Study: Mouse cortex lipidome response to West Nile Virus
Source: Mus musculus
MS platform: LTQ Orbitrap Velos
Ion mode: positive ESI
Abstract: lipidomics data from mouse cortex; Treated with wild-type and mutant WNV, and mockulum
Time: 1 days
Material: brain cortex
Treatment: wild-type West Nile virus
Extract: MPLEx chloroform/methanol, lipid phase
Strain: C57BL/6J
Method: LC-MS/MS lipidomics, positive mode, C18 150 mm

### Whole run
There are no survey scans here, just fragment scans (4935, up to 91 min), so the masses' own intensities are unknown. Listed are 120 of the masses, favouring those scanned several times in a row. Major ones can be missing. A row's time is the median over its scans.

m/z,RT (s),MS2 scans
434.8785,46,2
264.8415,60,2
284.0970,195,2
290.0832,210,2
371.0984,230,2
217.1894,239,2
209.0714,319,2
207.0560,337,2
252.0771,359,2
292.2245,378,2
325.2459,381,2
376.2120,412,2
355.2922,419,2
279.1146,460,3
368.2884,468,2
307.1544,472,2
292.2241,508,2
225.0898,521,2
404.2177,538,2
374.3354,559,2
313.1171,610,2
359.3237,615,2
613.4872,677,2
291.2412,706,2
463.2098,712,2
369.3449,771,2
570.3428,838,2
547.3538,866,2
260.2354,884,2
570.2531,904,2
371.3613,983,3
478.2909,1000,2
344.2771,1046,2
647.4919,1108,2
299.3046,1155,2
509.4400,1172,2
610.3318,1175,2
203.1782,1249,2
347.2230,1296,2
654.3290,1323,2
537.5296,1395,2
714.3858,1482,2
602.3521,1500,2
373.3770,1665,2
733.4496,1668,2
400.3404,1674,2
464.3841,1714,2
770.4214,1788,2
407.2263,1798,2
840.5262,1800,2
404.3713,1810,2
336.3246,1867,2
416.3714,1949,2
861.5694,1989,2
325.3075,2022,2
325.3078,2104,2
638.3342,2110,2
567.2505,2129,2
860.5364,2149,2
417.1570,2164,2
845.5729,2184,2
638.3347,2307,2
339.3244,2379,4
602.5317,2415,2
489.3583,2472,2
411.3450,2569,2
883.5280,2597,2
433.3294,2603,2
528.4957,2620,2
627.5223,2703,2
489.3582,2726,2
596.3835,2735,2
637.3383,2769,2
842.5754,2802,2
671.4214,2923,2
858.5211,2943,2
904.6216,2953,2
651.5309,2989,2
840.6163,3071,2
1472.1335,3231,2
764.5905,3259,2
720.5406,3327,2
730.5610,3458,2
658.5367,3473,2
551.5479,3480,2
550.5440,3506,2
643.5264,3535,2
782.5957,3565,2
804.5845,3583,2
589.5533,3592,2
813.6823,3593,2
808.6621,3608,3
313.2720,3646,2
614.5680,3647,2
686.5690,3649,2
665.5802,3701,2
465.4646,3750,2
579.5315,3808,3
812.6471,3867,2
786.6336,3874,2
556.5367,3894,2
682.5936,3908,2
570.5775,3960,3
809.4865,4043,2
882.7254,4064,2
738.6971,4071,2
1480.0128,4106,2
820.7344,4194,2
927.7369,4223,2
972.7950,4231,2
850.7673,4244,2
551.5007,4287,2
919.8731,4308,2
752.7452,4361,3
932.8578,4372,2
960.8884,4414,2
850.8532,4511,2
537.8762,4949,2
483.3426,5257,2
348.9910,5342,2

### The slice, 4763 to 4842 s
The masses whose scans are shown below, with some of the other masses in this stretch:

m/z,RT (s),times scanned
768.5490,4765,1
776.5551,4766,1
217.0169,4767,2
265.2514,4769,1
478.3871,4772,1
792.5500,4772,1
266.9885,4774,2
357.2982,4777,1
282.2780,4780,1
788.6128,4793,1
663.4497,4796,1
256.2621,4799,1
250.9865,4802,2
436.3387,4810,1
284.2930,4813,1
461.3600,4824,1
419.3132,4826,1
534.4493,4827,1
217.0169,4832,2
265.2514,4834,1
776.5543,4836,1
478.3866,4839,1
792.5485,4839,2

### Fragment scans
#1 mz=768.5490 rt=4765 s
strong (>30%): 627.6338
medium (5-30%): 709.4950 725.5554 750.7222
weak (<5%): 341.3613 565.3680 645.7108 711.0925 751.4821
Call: Ion formula probably C43H79NO8P+. A better scan would help confirm this. Much of the strong signal is not assigned to this ion.

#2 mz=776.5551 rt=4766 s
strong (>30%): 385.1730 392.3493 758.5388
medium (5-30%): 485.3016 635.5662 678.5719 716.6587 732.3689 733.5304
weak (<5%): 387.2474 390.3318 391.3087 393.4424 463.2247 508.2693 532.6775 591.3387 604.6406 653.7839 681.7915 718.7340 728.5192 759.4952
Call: Ion formula probably C45H79NO7P+. A better scan would help confirm this.

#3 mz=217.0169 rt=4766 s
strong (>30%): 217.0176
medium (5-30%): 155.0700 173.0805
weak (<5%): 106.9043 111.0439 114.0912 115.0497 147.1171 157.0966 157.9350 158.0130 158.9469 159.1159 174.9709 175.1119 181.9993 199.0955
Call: By mass alone: 111.0439 C6H7O2+. No formula scored well. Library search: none.

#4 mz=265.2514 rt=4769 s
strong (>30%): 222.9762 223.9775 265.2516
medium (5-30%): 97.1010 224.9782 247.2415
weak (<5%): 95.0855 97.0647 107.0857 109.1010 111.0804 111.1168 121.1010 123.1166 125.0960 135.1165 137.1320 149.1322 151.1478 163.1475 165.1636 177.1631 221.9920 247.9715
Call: Ion formula C18H33O+; adduct and structure open.

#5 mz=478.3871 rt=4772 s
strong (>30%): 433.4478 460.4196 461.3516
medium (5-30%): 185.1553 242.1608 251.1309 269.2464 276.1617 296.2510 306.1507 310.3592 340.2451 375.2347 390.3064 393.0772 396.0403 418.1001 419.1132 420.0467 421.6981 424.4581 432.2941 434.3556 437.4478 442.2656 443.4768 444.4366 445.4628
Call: Ion formula probably C29H52NO4+. A better scan would help confirm this. Much of the strong signal is not assigned to this ion.

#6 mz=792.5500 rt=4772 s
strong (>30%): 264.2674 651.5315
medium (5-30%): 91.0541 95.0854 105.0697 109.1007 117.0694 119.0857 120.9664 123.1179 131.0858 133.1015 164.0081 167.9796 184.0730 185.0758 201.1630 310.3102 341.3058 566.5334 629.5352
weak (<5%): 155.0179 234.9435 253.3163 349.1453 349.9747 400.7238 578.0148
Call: Ion formula C45H79NO8P+; adduct and structure open.

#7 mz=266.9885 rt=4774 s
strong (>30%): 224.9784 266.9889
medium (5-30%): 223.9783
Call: Reads as inorganic or metal-containing ion. Confidence 0.80.

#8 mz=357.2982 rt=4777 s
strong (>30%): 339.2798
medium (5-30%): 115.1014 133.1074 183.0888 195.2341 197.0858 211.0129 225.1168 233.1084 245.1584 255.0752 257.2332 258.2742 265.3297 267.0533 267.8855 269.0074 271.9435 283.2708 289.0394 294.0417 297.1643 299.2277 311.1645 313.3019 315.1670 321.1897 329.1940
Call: Ion formula C21H41O4+; adduct and structure open. A better scan would help confirm this. Much of the strong signal is not assigned to this ion.

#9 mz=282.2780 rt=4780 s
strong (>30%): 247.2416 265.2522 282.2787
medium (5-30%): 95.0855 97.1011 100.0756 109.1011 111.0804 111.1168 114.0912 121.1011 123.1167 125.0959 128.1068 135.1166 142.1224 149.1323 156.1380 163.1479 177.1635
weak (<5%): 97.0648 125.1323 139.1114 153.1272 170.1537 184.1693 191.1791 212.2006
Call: Tentatively the lipid FA 18:1 amide (C18H35NO, [M+H]+). Confidence 0.53.
Assigned peaks:
- m/z 95.0855 C7H11+ (loss of C11H25NO)
- m/z 97.0648 C6H9O+ (loss of C12H27N)
- m/z 97.1011 C7H13+ (loss of C11H23NO)
- m/z 100.0756 C5H10NO+ (loss of C13H26)
- m/z 109.1011 C8H13+ (loss of C10H23NO)
- m/z 111.0804 C7H11O+ (loss of C11H25N)
- m/z 111.1168 C8H15+ (loss of C10H21NO)
- m/z 114.0912 C6H12NO+ (loss of C12H24)
- m/z 121.1011 C9H13+
- m/z 123.1167 C9H15+ (loss of C9H21NO)
- m/z 125.0959 C8H13O+ (loss of C10H23N)
- m/z 125.1323 C9H17+ (loss of C9H19NO)
- m/z 128.1068 C7H14NO+ (loss of C11H22)
- m/z 135.1166 C10H15+
- m/z 139.1114 C9H15O+ (loss of C9H21N)
- m/z 142.1224 C8H16NO+ (loss of C10H20)
- m/z 149.1323 C11H17+
- m/z 153.1272 C10H17O+ (loss of C8H19N)
- m/z 156.1380 C9H18NO+ (loss of C9H18)
- m/z 170.1537 C10H20NO+ (loss of C8H16)
- m/z 184.1693 C11H22NO+ (loss of C7H14)
- m/z 212.2006 C13H26NO+ (loss of C5H10)
- m/z 247.2416 C18H31+ (loss of H2O + NH3)
- m/z 265.2522 C18H33O+ (loss of NH3)
- m/z 282.2787 C18H36NO+ (precursor)

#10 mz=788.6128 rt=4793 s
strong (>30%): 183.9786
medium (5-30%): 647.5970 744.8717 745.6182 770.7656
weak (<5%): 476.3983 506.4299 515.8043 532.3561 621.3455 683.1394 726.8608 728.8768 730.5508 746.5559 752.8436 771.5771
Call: Probably PE 39:1, C44H86NO8P, as [M+H]+. Confidence 0.74.
Assigned peaks:
- m/z 647.5970 C42H79O4+ (loss of C2H8NO4P)

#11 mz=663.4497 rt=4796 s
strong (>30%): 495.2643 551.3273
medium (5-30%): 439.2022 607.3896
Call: Likely Tris(2,4-di-tert-butylphenyl)phosphate, CC(C)(C)c1ccc(OP(=O)(Oc2ccc(C(C)(C)C)cc2C(C)(C)C)Oc2ccc(C(C)(C)C)cc2C(C)(C)C)c(C(C)(C)C)c1 (C42H63O4P, [M+H]+). Confidence 0.80. Likely class: Organic phosphoric acids and derivatives.
Assigned peaks:
- m/z 439.2022 C26H32O4P+
- m/z 495.2643 C30H40O4P+ (loss of C12H24)
- m/z 551.3273 C34H48O4P+ (loss of C8H16)
- m/z 607.3896 C38H56O4P+ (loss of C4H8)
Possible structures for C42H63O4P [M+H]+ (probability):
- 0.80 Tris(2,4-di-tert-butylphenyl)phosphate, CC(C)(C)c1ccc(OP(=O)(Oc2ccc(C(C)(C)C)cc2C(C)(C)C)Oc2ccc(C(C)(C)C)cc2C(C)(C)C)c(C(C)(C)C)c1
- 0.04 tris(3,5-ditert-butylphenyl) phosphate, CC(C)(C)c1cc(OP(=O)(Oc2cc(C(C)(C)C)cc(C(C)(C)C)c2)Oc2cc(C(C)(C)C)cc(C(C)(C)C)c2)cc(C(C)(C)C)c1
- 0.16 other

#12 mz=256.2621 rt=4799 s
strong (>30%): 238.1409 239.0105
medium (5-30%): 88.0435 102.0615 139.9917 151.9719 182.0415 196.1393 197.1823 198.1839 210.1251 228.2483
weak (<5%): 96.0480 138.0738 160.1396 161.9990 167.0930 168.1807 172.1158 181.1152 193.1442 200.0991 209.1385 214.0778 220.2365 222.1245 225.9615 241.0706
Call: Ion formula probably C16H34NO+. Much of the strong signal is not assigned to this ion.

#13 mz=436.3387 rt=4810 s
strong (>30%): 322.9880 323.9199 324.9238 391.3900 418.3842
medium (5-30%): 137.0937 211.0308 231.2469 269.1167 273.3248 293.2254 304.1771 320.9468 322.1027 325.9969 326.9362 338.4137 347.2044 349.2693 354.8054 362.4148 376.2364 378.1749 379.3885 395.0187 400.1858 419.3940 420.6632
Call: Ion formula probably C26H46NO4+. A better scan would help confirm this. Much of the strong signal is not assigned to this ion.

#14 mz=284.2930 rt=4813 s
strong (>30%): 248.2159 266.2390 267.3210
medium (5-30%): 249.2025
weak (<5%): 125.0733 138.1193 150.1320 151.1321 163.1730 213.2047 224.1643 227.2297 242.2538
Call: Ion formula probably C18H38NO+. Much of the strong signal is not assigned to this ion.

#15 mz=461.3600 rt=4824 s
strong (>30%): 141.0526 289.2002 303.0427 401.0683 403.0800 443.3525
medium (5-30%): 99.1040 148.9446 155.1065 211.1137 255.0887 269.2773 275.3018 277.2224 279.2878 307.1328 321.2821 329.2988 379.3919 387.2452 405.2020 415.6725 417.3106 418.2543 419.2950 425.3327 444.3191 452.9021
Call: Ion formula probably C29H49O4+. Much of the strong signal is not assigned to this ion.

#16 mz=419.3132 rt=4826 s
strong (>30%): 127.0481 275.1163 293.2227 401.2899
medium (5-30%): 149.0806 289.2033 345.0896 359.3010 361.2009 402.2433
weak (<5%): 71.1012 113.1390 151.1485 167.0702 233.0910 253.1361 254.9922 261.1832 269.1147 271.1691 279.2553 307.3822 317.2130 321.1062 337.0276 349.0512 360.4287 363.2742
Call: Ion formula probably C26H43O4+. A better scan would help confirm this. Much of the strong signal is not assigned to this ion.

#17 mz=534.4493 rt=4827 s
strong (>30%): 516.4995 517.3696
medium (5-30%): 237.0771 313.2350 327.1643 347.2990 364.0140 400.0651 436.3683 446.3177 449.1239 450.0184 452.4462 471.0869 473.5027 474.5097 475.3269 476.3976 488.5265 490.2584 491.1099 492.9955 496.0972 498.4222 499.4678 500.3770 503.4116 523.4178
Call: Ion formula probably C33H60NO4+. A better scan would help confirm this. Much of the strong signal is not assigned to this ion.

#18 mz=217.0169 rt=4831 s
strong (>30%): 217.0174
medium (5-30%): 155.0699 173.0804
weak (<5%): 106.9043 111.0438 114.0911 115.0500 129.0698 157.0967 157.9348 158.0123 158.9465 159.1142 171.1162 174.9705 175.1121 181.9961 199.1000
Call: Mass differences fit C3H6 to 174.9705. By mass alone: 111.0438 C6H7O2+. No formula scored well. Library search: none.

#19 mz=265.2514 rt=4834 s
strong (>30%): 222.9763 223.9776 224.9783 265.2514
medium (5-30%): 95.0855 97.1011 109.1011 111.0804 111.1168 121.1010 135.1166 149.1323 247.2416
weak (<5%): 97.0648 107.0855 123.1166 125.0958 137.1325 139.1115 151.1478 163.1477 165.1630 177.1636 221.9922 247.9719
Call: Ion formula C18H33O+; adduct and structure open. Much of the strong signal is not assigned to this ion.

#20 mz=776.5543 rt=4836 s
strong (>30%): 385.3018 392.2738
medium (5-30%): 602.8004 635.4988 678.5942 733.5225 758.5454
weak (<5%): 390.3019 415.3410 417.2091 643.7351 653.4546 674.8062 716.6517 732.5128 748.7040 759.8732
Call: Ion formula probably C45H79NO7P+. A better scan would help confirm this.

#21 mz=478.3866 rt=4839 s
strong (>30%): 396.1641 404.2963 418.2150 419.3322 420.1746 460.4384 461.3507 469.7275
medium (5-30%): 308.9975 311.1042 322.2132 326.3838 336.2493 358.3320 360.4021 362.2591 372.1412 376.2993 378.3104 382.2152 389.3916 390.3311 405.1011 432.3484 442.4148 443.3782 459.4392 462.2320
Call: Ion formula probably C29H52NO4+.

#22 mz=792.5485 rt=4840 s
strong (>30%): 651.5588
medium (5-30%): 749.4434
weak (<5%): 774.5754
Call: Ion formula probably C45H79NO8P+. Confidence 0.64.

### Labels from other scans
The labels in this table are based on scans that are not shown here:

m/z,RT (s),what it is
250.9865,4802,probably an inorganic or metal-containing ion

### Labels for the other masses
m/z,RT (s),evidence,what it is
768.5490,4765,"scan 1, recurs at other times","tentatively C43H79NO8P+ (the spectrum may be mixed) (perhaps background, or a peak's tail)"
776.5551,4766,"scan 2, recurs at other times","tentatively C45H79NO7P+ (perhaps background, or a peak's tail)"
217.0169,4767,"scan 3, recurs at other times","unknown (perhaps background, or a peak's tail)"
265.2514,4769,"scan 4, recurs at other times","probably C18H33O+ (perhaps background, or a peak's tail)"
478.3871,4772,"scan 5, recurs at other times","tentatively C29H52NO4+ (the spectrum may be mixed) (perhaps background, or a peak's tail)"
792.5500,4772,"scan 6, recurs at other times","probably C45H79NO8P+ (perhaps background, or a peak's tail)"
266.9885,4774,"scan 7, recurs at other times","probably an inorganic or metal-containing ion (perhaps background, or a peak's tail)"
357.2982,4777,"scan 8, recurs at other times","probably C21H41O4+ (the spectrum may be mixed) (perhaps background, or a peak's tail)"
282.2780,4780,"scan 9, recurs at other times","tentatively FA 18:1 amide, C18H35NO [M+H]+, usually a lab contaminant (perhaps background, or a peak's tail)"
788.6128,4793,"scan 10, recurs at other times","likely PE 39:1, C44H86NO8P [M+H]+ (perhaps background, or a peak's tail)"
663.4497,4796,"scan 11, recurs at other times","likely Tris(2,4-di-tert-butylphenyl)phosphate, C42H63O4P [M+H]+, usually a lab contaminant (perhaps background, or a peak's tail)"
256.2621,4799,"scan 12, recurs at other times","tentatively C16H34NO+ (the spectrum may be mixed) (perhaps background, or a peak's tail)"
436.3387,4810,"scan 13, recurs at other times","tentatively C26H46NO4+ (the spectrum may be mixed) (perhaps background, or a peak's tail)"
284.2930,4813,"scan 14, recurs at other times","tentatively C18H38NO+ (the spectrum may be mixed) (perhaps background, or a peak's tail)"
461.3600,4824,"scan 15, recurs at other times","tentatively C29H49O4+ (the spectrum may be mixed) (perhaps background, or a peak's tail)"
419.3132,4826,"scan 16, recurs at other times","tentatively C26H43O4+ (the spectrum may be mixed) (perhaps background, or a peak's tail)"
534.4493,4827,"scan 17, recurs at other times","tentatively C33H60NO4+ (the spectrum may be mixed) (perhaps background, or a peak's tail)"
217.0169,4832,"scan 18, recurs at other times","unknown (perhaps background, or a peak's tail)"
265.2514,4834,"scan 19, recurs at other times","probably C18H33O+ (the spectrum may be mixed) (perhaps background, or a peak's tail)"
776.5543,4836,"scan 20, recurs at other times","tentatively C45H79NO7P+ (perhaps background, or a peak's tail)"
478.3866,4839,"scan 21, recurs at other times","tentatively C29H52NO4+ (perhaps background, or a peak's tail)"
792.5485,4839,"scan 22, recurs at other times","tentatively C45H79NO8P+ (perhaps background, or a peak's tail)"